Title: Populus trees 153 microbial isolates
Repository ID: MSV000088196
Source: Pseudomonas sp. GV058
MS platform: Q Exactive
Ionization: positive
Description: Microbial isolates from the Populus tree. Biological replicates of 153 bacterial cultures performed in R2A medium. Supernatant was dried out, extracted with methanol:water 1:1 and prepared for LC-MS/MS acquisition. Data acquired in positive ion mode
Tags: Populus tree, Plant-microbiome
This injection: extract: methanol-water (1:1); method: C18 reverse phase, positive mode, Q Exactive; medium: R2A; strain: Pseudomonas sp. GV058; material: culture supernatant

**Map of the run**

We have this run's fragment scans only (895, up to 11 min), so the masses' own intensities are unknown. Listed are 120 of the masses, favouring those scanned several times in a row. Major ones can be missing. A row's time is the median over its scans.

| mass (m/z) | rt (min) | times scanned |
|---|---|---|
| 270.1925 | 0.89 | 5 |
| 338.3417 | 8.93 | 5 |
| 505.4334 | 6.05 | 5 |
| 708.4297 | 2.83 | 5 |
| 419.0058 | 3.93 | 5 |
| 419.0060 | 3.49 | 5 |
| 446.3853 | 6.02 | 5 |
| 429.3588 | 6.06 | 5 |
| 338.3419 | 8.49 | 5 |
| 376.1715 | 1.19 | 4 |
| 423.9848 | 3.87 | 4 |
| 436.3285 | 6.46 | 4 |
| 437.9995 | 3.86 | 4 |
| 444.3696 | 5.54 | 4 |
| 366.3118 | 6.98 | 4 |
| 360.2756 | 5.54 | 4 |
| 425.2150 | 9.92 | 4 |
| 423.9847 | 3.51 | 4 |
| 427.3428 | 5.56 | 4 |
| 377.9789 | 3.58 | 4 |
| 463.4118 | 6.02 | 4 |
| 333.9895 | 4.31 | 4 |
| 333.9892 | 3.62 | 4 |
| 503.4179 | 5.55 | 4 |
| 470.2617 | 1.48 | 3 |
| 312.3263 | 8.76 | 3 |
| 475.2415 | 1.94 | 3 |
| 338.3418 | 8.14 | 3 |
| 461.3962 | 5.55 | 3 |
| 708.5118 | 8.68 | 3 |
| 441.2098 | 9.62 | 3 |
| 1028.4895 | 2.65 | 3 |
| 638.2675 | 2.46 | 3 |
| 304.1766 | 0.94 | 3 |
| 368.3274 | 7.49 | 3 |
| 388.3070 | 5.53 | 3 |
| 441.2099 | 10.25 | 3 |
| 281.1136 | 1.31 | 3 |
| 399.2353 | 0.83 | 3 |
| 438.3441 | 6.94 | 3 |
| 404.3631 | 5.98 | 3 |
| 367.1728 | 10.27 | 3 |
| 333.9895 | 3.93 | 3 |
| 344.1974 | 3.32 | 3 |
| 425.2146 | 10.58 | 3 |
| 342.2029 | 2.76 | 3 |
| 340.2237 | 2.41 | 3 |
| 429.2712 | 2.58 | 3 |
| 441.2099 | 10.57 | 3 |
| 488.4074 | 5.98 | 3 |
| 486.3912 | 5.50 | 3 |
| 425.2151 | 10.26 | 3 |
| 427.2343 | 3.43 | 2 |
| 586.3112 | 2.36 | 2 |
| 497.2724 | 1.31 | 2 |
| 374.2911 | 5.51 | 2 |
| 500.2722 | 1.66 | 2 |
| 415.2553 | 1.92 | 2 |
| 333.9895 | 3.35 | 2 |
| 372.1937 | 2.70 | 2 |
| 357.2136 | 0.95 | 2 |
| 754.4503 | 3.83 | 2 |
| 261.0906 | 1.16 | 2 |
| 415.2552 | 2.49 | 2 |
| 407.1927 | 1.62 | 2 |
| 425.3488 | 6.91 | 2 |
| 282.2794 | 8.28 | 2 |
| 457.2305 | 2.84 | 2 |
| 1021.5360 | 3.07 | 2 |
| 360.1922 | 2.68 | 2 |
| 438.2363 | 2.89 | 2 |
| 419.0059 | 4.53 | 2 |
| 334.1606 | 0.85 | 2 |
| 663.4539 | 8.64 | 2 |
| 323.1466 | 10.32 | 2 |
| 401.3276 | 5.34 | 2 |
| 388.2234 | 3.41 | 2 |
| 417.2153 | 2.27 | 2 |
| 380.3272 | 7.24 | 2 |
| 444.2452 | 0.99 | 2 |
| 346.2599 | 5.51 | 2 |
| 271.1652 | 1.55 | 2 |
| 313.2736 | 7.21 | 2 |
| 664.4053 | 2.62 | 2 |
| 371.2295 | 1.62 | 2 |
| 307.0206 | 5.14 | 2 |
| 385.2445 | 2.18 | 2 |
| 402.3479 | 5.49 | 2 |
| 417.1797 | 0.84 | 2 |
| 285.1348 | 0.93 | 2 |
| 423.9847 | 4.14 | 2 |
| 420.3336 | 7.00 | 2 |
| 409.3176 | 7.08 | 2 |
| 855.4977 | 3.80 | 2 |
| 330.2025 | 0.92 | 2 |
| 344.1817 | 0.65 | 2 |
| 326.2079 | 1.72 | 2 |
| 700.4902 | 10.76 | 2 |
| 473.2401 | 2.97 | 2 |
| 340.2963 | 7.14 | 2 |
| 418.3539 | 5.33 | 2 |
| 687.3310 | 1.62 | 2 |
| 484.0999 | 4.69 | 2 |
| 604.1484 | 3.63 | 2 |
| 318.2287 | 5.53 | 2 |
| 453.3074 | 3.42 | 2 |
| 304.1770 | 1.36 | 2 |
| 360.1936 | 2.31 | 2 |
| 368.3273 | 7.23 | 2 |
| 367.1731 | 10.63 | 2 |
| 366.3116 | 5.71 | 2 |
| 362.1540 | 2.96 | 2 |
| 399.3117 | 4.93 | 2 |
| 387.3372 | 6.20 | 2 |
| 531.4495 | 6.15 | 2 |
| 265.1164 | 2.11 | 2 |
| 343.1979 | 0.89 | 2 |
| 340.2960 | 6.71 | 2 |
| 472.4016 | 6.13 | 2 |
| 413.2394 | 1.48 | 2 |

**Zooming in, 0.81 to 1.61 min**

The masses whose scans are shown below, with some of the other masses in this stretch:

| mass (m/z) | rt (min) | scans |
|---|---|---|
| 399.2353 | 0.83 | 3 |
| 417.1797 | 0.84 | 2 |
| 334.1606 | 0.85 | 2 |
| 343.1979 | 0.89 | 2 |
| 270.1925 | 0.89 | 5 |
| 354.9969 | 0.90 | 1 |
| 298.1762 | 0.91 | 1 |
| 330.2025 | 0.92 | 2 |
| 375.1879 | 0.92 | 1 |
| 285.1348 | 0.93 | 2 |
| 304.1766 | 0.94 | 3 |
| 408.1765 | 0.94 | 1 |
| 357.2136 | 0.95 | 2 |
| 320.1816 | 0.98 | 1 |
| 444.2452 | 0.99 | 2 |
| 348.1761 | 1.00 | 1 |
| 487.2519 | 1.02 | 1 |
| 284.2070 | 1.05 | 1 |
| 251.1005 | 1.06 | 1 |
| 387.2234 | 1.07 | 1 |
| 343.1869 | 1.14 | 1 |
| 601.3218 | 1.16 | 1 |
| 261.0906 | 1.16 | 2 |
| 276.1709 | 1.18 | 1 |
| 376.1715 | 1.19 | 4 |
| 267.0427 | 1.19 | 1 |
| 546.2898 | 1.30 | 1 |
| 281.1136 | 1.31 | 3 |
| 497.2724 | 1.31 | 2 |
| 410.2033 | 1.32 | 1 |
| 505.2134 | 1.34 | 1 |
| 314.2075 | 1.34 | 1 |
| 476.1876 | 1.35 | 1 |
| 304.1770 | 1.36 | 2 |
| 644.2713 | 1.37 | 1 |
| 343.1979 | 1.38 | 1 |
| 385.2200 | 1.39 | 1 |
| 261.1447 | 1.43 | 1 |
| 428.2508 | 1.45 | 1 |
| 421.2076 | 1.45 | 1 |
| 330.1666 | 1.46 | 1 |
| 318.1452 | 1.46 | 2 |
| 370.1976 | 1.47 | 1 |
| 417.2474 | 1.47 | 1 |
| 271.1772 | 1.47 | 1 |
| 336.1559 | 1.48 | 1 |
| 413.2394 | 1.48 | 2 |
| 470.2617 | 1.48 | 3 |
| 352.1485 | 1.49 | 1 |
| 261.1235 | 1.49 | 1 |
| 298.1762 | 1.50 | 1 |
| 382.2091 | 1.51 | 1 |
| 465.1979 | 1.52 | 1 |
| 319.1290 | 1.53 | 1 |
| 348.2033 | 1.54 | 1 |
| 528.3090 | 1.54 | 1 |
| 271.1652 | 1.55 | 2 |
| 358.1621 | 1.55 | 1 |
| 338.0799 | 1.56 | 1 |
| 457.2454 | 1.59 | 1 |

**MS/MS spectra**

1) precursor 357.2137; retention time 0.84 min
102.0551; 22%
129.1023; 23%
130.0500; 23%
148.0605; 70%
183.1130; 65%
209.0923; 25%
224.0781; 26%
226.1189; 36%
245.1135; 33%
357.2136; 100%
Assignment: Likely formula C16H28N4O5 ([M+H]+, ion C16H29N4O5+).
Peak assignments:
- 102.0551 = C4H8NO2+
- 130.0500 = C5H8NO3+
- 148.0605 = C5H10NO4+
- 183.1130 = C9H15N2O2+
- 209.0923 = C10H13N2O3+
- 226.1189 = C10H16N3O3+
- 245.1135 = C10H17N2O5+
- 357.2136 = C16H29N4O5+ (precursor)

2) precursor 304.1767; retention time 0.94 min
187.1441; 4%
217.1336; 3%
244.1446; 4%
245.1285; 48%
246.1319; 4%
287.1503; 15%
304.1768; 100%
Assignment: Tentatively N=C(N)NCCCC1NC(=O)C(Cc2ccccc2)NC1=O or a related isomer (C15H21N5O2, [M+H]+).
Peak assignments:
- 187.1441 = C9H19N2O2+
- 217.1336 = C13H17N2O+
- 244.1446 = C14H18N3O+
- 245.1285 = C14H17N2O2+
- 287.1503 = C15H19N4O2+
- 304.1768 = C15H22N5O2+ (precursor)

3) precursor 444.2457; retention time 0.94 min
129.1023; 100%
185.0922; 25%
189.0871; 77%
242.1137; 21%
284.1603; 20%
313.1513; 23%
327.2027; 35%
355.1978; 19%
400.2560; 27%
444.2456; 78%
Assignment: Best ion formula, uncertain: C19H34N5O7+.
Peak assignments:
- 185.0922 = C8H13N2O3+
- 189.0871 = C7H13N2O4+
- 242.1137 = C10H16N3O4+
- 284.1603 = C13H22N3O4+
- 313.1513 = C13H21N4O5+
- 327.2027 = C15H27N4O4+
- 355.1978 = C16H27N4O5+
- 400.2560 = C18H34N5O5+
- 444.2456 = C19H34N5O7+ (precursor)

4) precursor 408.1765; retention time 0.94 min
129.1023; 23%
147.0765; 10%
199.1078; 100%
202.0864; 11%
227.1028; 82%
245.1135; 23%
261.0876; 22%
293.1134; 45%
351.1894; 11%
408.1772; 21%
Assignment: Tentatively Pro-Glu-Tyr, O=C(O)CCC(NC(=O)C1CCCN1)C(=O)NC(Cc1ccc(O)cc1)C(=O)O or a related isomer (C19H25N3O7, [M+H]+).
Peak assignments:
- 147.0765 = C5H11N2O3+
- 199.1078 = C9H15N2O3+
- 202.0864 = C12H12NO2+
- 227.1028 = C10H15N2O4+
- 245.1135 = C10H17N2O5+
- 261.0876 = C13H13N2O4+
- 293.1134 = C14H17N2O5+
- 408.1772 = C19H26N3O7+ (precursor)
Possible structures for C19H25N3O7 [M+H]+ (probability):
- Pro-Glu-Tyr, O=C(O)CCC(NC(=O)C1CCCN1)C(=O)NC(Cc1ccc(O)cc1)C(=O)O, p=30%
- other, p=70%

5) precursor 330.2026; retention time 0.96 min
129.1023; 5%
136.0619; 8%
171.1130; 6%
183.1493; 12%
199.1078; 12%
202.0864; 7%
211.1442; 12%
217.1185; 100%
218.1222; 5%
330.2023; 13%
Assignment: Likely formula C15H27N3O5 ([M+H]+, ion C15H28N3O5+).
Peak assignments:
- 171.1130 = C8H15N2O2+
- 183.1493 = C10H19N2O+
- 199.1078 = C9H15N2O3+
- 202.0864 = C12H12NO2+
- 211.1442 = C11H19N2O2+
- 217.1185 = C9H17N2O4+
- 330.2023 = C15H28N3O5+ (precursor)
Possible structures for C15H27N3O5 [M+H]+ (probability):
- Ile-Pro-Thr, CCC(C)C(N)C(=O)N1CCCC1C(=O)NC(C(=O)O)C(C)O, p=24%
- Leu-Pro-Thr, CC(C)CC(N)C(=O)N1CCCC1C(=O)NC(C(=O)O)C(C)O, p=8%
- other, p=68%

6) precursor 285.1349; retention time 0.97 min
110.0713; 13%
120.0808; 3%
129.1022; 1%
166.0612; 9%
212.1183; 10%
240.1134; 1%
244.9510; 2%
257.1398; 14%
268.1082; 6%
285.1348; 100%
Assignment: Tentatively CYCLO(-HIS-PHE), O=C1NC(Cc2cnc[nH]2)C(=O)NC1Cc1ccccc1 or a related isomer (C15H16N4O2, [M+H]+). Likely class: Carboxylic acids and derivatives.
Peak assignments:
- 110.0713 = C5H8N3+
- 120.0808 = C8H10N+
- 166.0612 = C7H8N3O2+
- 212.1183 = C13H14N3+
- 240.1134 = C14H14N3O+
- 257.1398 = C14H17N4O+
- 268.1082 = C15H14N3O2+
- 285.1348 = C15H17N4O2+ (precursor)

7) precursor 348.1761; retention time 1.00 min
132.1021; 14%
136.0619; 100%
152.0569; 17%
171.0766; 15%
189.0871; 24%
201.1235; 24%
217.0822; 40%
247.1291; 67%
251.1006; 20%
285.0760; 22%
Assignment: Likely formula C14H25N3O7 ([M+H]+, ion C14H26N3O7+).
Peak assignments:
- 132.1021 = C6H14NO2+
- 171.0766 = C7H11N2O3+
- 189.0871 = C7H13N2O4+
- 201.1235 = C9H17N2O3+
- 217.0822 = C8H13N2O5+
- 247.1291 = C10H19N2O5+

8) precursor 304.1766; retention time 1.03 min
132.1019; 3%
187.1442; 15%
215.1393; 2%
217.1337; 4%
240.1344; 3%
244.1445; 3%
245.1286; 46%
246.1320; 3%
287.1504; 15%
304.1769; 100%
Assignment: Tentatively N=C(N)NCCCC1NC(=O)C(Cc2ccccc2)NC1=O or a related isomer (C15H21N5O2, [M+H]+).
Peak assignments:
- 132.1019 = C6H14NO2+
- 187.1442 = C9H19N2O2+
- 217.1337 = C13H17N2O+
- 244.1445 = C14H18N3O+
- 245.1286 = C14H17N2O2+
- 287.1504 = C15H19N4O2+
- 304.1769 = C15H22N5O2+ (precursor)

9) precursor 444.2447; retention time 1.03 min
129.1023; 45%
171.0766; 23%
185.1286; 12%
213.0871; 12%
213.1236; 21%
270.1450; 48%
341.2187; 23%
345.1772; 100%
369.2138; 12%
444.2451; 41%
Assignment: Likely formula C19H33N5O7 ([M+H]+, ion C19H34N5O7+).
Peak assignments:
- 171.0766 = C7H11N2O3+
- 185.1286 = C9H17N2O2+
- 213.0871 = C9H13N2O4+
- 213.1236 = C10H17N2O3+
- 270.1450 = C12H20N3O4+
- 341.2187 = C16H29N4O4+
- 345.1772 = C14H25N4O6+
- 369.2138 = C17H29N4O5+
- 444.2451 = C19H34N5O7+ (precursor)

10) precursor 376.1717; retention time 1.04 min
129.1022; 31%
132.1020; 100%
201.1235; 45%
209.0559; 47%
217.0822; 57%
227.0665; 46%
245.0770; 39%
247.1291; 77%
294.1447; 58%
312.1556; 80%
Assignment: Tentatively Asp-Glu-Ile, CCC(C)C(NC(=O)C(CCC(=O)O)NC(=O)C(N)CC(=O)O)C(=O)O or a related isomer (C15H25N3O8, [M+H]+).
Peak assignments:
- 132.1020 = C6H14NO2+
- 201.1235 = C9H17N2O3+
- 217.0822 = C8H13N2O5+
- 227.0665 = C9H11N2O5+
- 245.0770 = C9H13N2O6+
- 247.1291 = C10H19N2O5+
- 294.1447 = C14H20N3O4+
- 312.1556 = C14H22N3O5+

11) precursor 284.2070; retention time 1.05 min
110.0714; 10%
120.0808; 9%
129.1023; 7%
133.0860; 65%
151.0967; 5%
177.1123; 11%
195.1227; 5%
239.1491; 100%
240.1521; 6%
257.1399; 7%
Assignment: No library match. No formula scored well. Losses from the precursor: C2H7N to 239.1491. By mass alone: 151.0967 C6H15O4+, 110.0714 C5H8N3+.

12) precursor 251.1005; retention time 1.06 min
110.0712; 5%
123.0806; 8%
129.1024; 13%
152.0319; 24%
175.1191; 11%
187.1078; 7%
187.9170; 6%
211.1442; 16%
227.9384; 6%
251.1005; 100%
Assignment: Likely formula C10H16N2O4 ([M+Na]+, ion C10H16N2NaO4+).
Peak assignments:
- 123.0806 = C8H11O+
- 152.0319 = C5H7NNaO3+
- 187.1078 = C8H15N2O3+
- 251.1005 = C10H16N2NaO4+ (precursor)

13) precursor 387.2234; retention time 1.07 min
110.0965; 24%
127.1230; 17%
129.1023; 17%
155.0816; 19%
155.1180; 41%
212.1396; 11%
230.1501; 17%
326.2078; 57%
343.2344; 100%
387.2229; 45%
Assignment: Likely formula C17H30N4O6 ([M+H]+, ion C17H31N4O6+).
Peak assignments:
- 110.0965 = C7H12N+
- 127.1230 = C7H15N2+
- 155.0816 = C7H11N2O2+
- 155.1180 = C8H15N2O+
- 212.1396 = C10H18N3O2+
- 230.1501 = C10H20N3O3+
- 326.2078 = C16H28N3O4+
- 343.2344 = C16H31N4O4+
- 387.2229 = C17H31N4O6+ (precursor)

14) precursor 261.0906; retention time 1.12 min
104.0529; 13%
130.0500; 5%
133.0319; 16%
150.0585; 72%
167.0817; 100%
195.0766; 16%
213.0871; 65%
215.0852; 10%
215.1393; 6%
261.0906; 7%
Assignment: Level 2: PyroGlu-Met | C10H16N2O4S | [M+H]+ | CSCCC(NC(=O)C1CCC(=O)N1)C(=O)O.
Peak assignments:
- 104.0529 = C4H10NS+
- 130.0500 = C5H8NO3+
- 133.0319 = C5H9O2S+ (*C(CCSC)C(=O)O)
- 150.0585 = C5H12NO2S+ (*NC(CCSC)C(=O)O)
- 167.0817 = C8H11N2O2+
- 195.0766 = C9H11N2O3+
- 213.0871 = C9H13N2O4+
- 215.0852 = C9H15N2O2S+
- 261.0906 = C10H17N2O4S+ (precursor)

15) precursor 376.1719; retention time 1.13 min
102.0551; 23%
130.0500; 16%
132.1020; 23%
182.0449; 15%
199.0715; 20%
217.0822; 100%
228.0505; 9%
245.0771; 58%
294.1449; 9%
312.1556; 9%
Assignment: Likely formula C15H25N3O8 ([M+H]+, ion C15H26N3O8+).
Peak assignments:
- 102.0551 = C4H8NO2+
- 130.0500 = C5H8NO3+
- 132.1020 = C6H14NO2+
- 182.0449 = C8H8NO4+
- 199.0715 = C8H11N2O4+
- 217.0822 = C8H13N2O5+
- 228.0505 = C9H10NO6+
- 245.0771 = C9H13N2O6+
- 294.1449 = C14H20N3O4+
- 312.1556 = C14H22N3O5+

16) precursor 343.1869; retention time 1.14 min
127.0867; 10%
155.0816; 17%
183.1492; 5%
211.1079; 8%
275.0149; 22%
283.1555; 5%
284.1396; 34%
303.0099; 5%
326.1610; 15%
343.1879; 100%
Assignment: Likely formula C17H22N6O2 ([M+H]+, ion C17H23N6O2+).
Peak assignments:
- 127.0867 = C6H11N2O+
- 155.0816 = C7H11N2O2+
- 183.1492 = C10H19N2O+
- 283.1555 = C16H19N4O+
- 284.1396 = C16H18N3O2+
- 326.1610 = C17H20N5O2+
- 343.1879 = C17H23N6O2+ (precursor)
Possible structures for C17H22N6O2 [M+H]+ (probability):
- NC(N)=NCCCC1NC(=O)C(Cc2c[nH]c3ccccc23)NC1=O, p=17%
- other, p=83%

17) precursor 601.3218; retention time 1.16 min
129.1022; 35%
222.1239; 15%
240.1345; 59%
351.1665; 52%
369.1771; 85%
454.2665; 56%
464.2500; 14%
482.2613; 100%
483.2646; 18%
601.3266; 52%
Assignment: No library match. No formula scored well.

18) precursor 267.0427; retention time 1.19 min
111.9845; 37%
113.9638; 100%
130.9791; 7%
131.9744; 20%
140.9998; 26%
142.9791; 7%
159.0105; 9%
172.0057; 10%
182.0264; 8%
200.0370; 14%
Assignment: Reads as iron adduct ion (FeC10H15N2O3+).

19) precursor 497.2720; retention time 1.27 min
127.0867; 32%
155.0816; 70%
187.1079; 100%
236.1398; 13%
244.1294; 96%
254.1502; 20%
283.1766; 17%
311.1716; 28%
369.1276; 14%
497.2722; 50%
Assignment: Likely CC(NC(=O)C1CCCN1C(=O)CNC(=O)C(NC(=O)C1CCCN1C(=O)CN)C(C)C)C(=O)O or a close isomer (C22H36N6O7, [M+H]+). Likely class: Polypeptides.
Peak assignments:
- 127.0867 = C6H11N2O+
- 155.0816 = C7H11N2O2+
- 187.1079 = C8H15N2O3+
- 236.1398 = C12H18N3O2+
- 244.1294 = C10H18N3O4+
- 254.1502 = C12H20N3O3+
- 283.1766 = C13H23N4O3+
- 311.1716 = C14H23N4O4+
- 369.1276 = C14H19N5O7+•
- 497.2722 = C22H37N6O7+ (precursor)

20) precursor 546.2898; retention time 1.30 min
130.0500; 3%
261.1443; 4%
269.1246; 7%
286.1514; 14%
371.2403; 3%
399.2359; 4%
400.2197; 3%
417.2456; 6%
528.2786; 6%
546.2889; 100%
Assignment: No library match. No formula scored well. Losses from the precursor: H2O to 528.2786. By mass alone: 130.0500 C5H8NO3+.

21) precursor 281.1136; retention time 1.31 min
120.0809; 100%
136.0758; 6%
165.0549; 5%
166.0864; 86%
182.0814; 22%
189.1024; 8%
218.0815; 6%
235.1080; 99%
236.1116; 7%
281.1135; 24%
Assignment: Level 3: C13H16N2O5 | [M+H]+ | Asp-Phe or isomer | NC(CC(=O)O)C(=O)NC(Cc1ccccc1)C(=O)O.
Peak assignments:
- 120.0809 = C8H10N+
- 166.0864 = C9H12NO2+
- 235.1080 = C12H15N2O3+
- 281.1135 = C13H17N2O5+ (precursor)

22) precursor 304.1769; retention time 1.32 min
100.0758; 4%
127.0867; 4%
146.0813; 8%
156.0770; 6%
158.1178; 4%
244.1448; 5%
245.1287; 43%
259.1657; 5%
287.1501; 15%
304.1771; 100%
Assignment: Tentatively N=C(N)NCCCC1NC(=O)C(Cc2ccccc2)NC1=O or a related isomer (C15H21N5O2, [M+H]+). Likely class: Carboxylic acids and derivatives.
Peak assignments:
- 100.0758 = C5H10NO+
- 127.0867 = C6H11N2O+
- 156.0770 = C6H10N3O2+
- 158.1178 = C8H16NO2+
- 244.1448 = C14H18N3O+
- 245.1287 = C14H17N2O2+
- 287.1501 = C15H19N4O2+
- 304.1771 = C15H22N5O2+ (precursor)

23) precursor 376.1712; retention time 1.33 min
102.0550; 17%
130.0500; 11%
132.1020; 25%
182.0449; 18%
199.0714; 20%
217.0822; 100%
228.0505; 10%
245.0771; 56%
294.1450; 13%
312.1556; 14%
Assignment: Likely formula C15H25N3O8 ([M+H]+, ion C15H26N3O8+).
Peak assignments:
- 102.0550 = C4H8NO2+
- 130.0500 = C5H8NO3+
- 132.1020 = C6H14NO2+
- 182.0449 = C8H8NO4+
- 199.0714 = C8H11N2O4+
- 217.0822 = C8H13N2O5+
- 228.0505 = C9H10NO6+
- 245.0771 = C9H13N2O6+
- 294.1450 = C14H20N3O4+
- 312.1556 = C14H22N3O5+

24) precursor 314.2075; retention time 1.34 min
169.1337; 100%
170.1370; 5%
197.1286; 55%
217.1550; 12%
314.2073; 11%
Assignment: Likely Pro-Val-Val, CC(C)C(NC(=O)C(NC(=O)C1CCCN1)C(C)C)C(=O)O or a close isomer (C15H27N3O4, [M+H]+). Likely class: Polypeptides.
Peak assignments:
- 169.1337 = C9H17N2O+
- 197.1286 = C10H17N2O2+
- 217.1550 = C10H21N2O3+
- 314.2073 = C15H28N3O4+ (precursor)

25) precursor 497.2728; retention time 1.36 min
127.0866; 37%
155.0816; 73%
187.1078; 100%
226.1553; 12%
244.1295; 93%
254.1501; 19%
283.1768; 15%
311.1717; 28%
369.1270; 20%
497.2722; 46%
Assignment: Likely CC(NC(=O)C1CCCN1C(=O)CNC(=O)C(NC(=O)C1CCCN1C(=O)CN)C(C)C)C(=O)O or a close isomer (C22H36N6O7, [M+H]+).
Peak assignments:
- 127.0866 = C6H11N2O+
- 155.0816 = C7H11N2O2+
- 187.1078 = C8H15N2O3+
- 226.1553 = C11H20N3O2+
- 244.1295 = C10H18N3O4+
- 254.1501 = C12H20N3O3+
- 283.1768 = C13H23N4O3+
- 311.1717 = C14H23N4O4+
- 369.1270 = C14H19N5O7+•
- 497.2722 = C22H37N6O7+ (precursor)

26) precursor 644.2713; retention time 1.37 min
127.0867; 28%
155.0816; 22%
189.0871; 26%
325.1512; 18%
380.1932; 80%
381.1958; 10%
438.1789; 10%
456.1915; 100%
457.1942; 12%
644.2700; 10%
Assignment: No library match. Tentative formulas, best first: C34H38N5O8+ 0.11. By mass alone: 155.0816 C7H11N2O2+, 127.0867 C6H11N2O+.

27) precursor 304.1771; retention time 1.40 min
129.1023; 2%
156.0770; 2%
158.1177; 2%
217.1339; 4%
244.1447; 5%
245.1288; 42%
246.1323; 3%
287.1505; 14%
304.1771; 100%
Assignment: Tentatively N=C(N)NCCCC1NC(=O)C(Cc2ccccc2)NC1=O or a related isomer (C15H21N5O2, [M+H]+).
Peak assignments:
- 156.0770 = C6H10N3O2+
- 158.1177 = C8H16NO2+
- 217.1339 = C13H17N2O+
- 244.1447 = C14H18N3O+
- 245.1288 = C14H17N2O2+
- 287.1505 = C15H19N4O2+
- 304.1771 = C15H22N5O2+ (precursor)

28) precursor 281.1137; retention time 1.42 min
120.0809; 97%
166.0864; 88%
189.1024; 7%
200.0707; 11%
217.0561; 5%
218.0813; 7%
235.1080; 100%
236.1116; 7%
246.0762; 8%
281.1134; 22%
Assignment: Formula C13H16N2O5, ion [M+H]+. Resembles Asp-Phe (NC(CC(=O)O)C(=O)NC(Cc1ccccc1)C(=O)O) but not peak for peak; possibly an isomer.
Peak assignments:
- 120.0809 = C8H10N+
- 166.0864 = C9H12NO2+
- 189.1024 = C11H13N2O+
- 200.0707 = C12H10NO2+
- 218.0813 = C12H12NO3+
- 235.1080 = C12H15N2O3+
- 246.0762 = C13H12NO4+
- 281.1134 = C13H17N2O5+ (precursor)

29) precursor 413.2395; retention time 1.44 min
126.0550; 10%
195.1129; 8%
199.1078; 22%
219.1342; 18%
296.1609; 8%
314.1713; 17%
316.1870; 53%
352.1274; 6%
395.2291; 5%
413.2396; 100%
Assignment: Likely formula C19H32N4O6 ([M+H]+, ion C19H33N4O6+).
Peak assignments:
- 126.0550 = C6H8NO2+
- 195.1129 = C10H15N2O2+
- 199.1078 = C9H15N2O3+
- 219.1342 = C9H19N2O4+
- 296.1609 = C14H22N3O4+
- 314.1713 = C14H24N3O5+
- 316.1870 = C14H26N3O5+
- 395.2291 = C19H31N4O5+
- 413.2396 = C19H33N4O6+ (precursor)
Possible structures for C19H32N4O6 [M+H]+ (probability):
- CC(C)C(NC(=O)C(NC(=O)C1CCCN1C(=O)C1CCCN1)C(C)O)C(=O)O (in silico), p=20%
- other, p=80%

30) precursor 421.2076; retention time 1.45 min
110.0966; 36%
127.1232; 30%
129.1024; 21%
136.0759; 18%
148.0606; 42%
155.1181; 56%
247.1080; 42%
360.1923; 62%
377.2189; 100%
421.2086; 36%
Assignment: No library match. No formula scored well. Losses from the precursor: CO2 to 377.2189. By mass alone: 155.1181 C8H15N2O+, 148.0606 C5H10NO4+, 136.0759 C8H10NO+, 127.1232 C7H15N2+, 110.0966 C7H12N+. Possible markers: 136.0759 (tyrosine immonium).

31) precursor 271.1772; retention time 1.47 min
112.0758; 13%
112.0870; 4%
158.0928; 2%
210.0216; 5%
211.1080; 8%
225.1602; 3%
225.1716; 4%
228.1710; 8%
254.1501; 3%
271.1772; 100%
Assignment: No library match. Tentative formulas, best first: C12H23N4O3+ 0.83. If right, neutral C12H22N4O3, [M+H]+. Under C12H23N4O3+: assigned product ions: 254.1501 C12H20N3O3+, 228.1710 C11H22N3O2+, 225.1716 C11H21N4O+, 211.1080 C10H15N2O3+, 158.0928 C6H12N3O2+, 112.0870 C5H10N3+, 112.0758 C6H10NO+. Losses from the precursor: NH3 to 254.1501, HNCO to 228.1710, CH2O2 to 225.1716.

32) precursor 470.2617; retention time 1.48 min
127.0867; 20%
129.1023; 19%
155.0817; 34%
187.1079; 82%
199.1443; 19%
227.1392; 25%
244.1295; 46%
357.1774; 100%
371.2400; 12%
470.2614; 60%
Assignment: Likely formula C21H35N5O7 ([M+H]+, ion C21H36N5O7+).
Peak assignments:
- 127.0867 = C6H11N2O+
- 155.0817 = C7H11N2O2+
- 187.1079 = C8H15N2O3+
- 199.1443 = C10H19N2O2+
- 227.1392 = C11H19N2O3+
- 244.1295 = C10H18N3O4+
- 357.1774 = C15H25N4O6+
- 470.2614 = C21H36N5O7+ (precursor)

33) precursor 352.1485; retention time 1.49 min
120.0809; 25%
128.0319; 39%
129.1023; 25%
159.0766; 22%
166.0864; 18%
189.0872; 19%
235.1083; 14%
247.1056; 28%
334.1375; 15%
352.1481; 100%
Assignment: Best ion formula, uncertain: C14H23N3NaO6+. This ion alone may not settle the call.
Peak assignments:
- 120.0809 = C8H10N+
- 128.0319 = C3H7NNaO3+
- 159.0766 = C6H11N2O3+
- 166.0864 = C9H12NO2+
- 189.0872 = C7H13N2O4+
- 235.1083 = C12H15N2O3+
- 247.1056 = C11H16N2NaO3+
- 334.1375 = C14H21N3NaO5+
- 352.1481 = C14H23N3NaO6+ (precursor)

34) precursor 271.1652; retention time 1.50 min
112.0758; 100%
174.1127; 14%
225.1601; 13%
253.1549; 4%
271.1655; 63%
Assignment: Likely formula C13H22N2O4 ([M+H]+, ion C13H23N2O4+). Likely class: Carboxylic acids and derivatives.
Peak assignments:
- 112.0758 = C6H10NO+
- 174.1127 = C8H16NO3+
- 225.1601 = C12H21N2O2+
- 253.1549 = C13H21N2O3+
- 271.1655 = C13H23N2O4+ (precursor)

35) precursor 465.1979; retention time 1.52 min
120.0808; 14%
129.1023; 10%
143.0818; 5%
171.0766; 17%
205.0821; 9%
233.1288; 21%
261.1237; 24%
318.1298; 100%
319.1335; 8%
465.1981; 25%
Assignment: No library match. Tentative formulas, best first: C21H29N4O8+ 0.45. By mass alone: 171.0766 C7H11N2O3+, 143.0818 C6H11N2O2+, 120.0808 C8H10N+.

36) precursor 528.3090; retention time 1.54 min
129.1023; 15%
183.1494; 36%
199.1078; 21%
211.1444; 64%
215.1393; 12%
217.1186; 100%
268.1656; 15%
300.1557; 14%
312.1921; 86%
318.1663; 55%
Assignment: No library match. Tentative formulas, best first: C29H42N3O6+ 0.09.

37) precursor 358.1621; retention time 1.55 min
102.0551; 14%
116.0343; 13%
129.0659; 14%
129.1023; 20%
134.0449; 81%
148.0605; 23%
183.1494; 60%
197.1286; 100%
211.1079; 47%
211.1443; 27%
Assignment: Likely formula C15H23N3O7 ([M+H]+, ion C15H24N3O7+). A better scan would help confirm this.
Peak assignments:
- 102.0551 = C4H8NO2+
- 116.0343 = C4H6NO3+
- 129.0659 = C5H9N2O2+
- 134.0449 = C4H8NO4+
- 148.0605 = C5H10NO4+
- 183.1494 = C10H19N2O+
- 197.1286 = C10H17N2O2+
- 211.1079 = C10H15N2O3+
- 211.1443 = C11H19N2O2+

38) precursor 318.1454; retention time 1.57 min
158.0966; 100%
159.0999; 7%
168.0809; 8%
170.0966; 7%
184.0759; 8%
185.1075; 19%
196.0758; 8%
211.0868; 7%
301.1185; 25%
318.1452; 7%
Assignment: Likely formula C16H19N3O4 ([M+H]+, ion C16H20N3O4+). Likely class: Harmala alkaloids.
Peak assignments:
- 158.0966 = C11H12N+
- 168.0809 = C12H10N+
- 170.0966 = C12H12N+
- 184.0759 = C12H10NO+
- 185.1075 = C12H13N2+
- 196.0758 = C13H10NO+
- 211.0868 = C13H11N2O+
- 301.1185 = C16H17N2O4+
- 318.1452 = C16H20N3O4+ (precursor)
Possible structures for C16H19N3O4 [M+H]+ (probability):
- CC1NC(C(=O)NC(CO)C(=O)O)Cc2c1[nH]c1ccccc21 (in silico), p=14%
- other, p=86%

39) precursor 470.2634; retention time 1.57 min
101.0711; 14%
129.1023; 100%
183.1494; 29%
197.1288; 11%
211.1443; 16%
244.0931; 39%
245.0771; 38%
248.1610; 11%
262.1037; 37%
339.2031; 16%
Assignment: Likely formula C21H35N5O7 ([M+H]+, ion C21H36N5O7+). A better scan would help confirm this.
Peak assignments:
- 101.0711 = C4H9N2O+
- 183.1494 = C10H19N2O+
- 197.1288 = C10H17N2O2+
- 211.1443 = C11H19N2O2+
- 244.0931 = C9H14N3O5+
- 245.0771 = C9H13N2O6+
- 248.1610 = C10H22N3O4+
- 262.1037 = C9H16N3O6+
- 339.2031 = C16H27N4O4+

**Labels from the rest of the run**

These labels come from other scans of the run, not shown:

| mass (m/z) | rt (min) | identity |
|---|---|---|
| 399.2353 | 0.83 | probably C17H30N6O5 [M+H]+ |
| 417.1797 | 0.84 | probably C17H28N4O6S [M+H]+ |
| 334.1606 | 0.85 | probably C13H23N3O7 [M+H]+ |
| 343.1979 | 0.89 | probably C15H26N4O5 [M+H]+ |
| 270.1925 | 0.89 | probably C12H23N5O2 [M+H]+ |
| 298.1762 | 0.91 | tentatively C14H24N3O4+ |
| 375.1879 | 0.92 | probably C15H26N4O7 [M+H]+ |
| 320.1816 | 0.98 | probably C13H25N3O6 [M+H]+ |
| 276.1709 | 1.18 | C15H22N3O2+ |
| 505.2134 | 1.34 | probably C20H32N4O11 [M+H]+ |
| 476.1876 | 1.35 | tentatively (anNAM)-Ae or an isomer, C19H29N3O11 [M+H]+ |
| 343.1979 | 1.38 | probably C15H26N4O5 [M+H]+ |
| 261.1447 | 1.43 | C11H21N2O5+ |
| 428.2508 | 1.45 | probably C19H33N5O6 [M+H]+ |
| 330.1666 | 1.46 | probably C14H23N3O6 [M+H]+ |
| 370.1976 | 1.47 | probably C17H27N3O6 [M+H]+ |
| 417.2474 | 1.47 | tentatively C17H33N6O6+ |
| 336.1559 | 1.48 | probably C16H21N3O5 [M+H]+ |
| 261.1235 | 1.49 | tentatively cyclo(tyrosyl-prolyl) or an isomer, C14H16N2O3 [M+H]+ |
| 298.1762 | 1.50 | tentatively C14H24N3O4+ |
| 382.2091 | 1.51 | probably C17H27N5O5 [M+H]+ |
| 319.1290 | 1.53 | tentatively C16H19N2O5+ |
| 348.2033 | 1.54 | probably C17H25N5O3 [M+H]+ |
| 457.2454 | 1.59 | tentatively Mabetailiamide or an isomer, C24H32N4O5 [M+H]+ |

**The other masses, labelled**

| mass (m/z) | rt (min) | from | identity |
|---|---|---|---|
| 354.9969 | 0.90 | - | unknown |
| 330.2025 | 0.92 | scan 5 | probably C15H27N3O5 [M+H]+ |
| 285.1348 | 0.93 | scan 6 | tentatively CYCLO(-HIS-PHE) or an isomer, C15H16N4O2 [M+H]+ |
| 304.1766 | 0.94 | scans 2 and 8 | tentatively N=C(N)NCCCC1NC(=O)C(Cc2ccccc2)NC1=O or an isomer, C15H21N5O2 [M+H]+ |
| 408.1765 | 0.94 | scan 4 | tentatively Pro-Glu-Tyr or an isomer, C19H25N3O7 [M+H]+ |
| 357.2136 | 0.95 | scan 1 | probably C16H28N4O5 [M+H]+ |
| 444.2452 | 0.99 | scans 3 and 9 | probably C19H33N5O7 [M+H]+ |
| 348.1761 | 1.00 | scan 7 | probably C14H25N3O7 [M+H]+ |
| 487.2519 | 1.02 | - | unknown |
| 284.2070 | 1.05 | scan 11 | unknown |
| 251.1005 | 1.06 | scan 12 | probably C10H16N2O4 [M+Na]+ |
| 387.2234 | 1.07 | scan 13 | probably C17H30N4O6 [M+H]+ |
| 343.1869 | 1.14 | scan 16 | probably C17H22N6O2 [M+H]+ |
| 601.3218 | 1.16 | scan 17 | unknown |
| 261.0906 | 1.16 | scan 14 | putatively PyroGlu-Met, C10H16N2O4S [M+H]+ |
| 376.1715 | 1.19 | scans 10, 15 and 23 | tentatively Asp-Glu-Ile or an isomer, C15H25N3O8 [M+H]+ |
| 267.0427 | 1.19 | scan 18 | probably an iron adduct ion |
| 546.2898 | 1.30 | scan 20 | unknown |
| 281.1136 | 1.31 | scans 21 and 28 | tentatively Asp-Phe or an isomer, C13H16N2O5 [M+H]+ |
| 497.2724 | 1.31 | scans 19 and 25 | likely CC(NC(=O)C1CCCN1C(=O)CNC(=O)C(NC(=O)C1CCCN1C(=O)CN)C(C)C)C(=O)O or an isomer, C22H36N6O7 [M+H]+ |
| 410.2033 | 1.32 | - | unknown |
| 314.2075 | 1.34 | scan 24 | likely Pro-Val-Val or an isomer, C15H27N3O4 [M+H]+ |
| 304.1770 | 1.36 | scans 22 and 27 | tentatively N=C(N)NCCCC1NC(=O)C(Cc2ccccc2)NC1=O or an isomer, C15H21N5O2 [M+H]+ |
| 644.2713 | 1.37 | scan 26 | unknown |
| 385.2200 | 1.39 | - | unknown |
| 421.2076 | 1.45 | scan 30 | unknown |
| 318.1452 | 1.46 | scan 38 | probably C16H19N3O4 [M+H]+ |
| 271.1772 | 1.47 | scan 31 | unknown |
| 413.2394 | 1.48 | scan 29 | probably C19H32N4O6 [M+H]+ |
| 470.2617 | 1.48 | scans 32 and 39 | probably C21H35N5O7 [M+H]+ |
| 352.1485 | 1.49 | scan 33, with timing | probably [M+Na]+ of the molecule that gives 330.1666 (C14H23N3O6) |
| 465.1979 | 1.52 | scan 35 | unknown |
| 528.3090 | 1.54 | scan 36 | unknown |
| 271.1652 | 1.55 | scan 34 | probably C13H22N2O4 [M+H]+ |
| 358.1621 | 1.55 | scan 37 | probably C15H23N3O7 [M+H]+ |
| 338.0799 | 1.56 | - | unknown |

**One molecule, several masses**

- At 1.46 min, 2 masses probably come from one molecule, C14H23N3O6: 330.1666 [M+H]+ and 352.1485 [M+Na]+.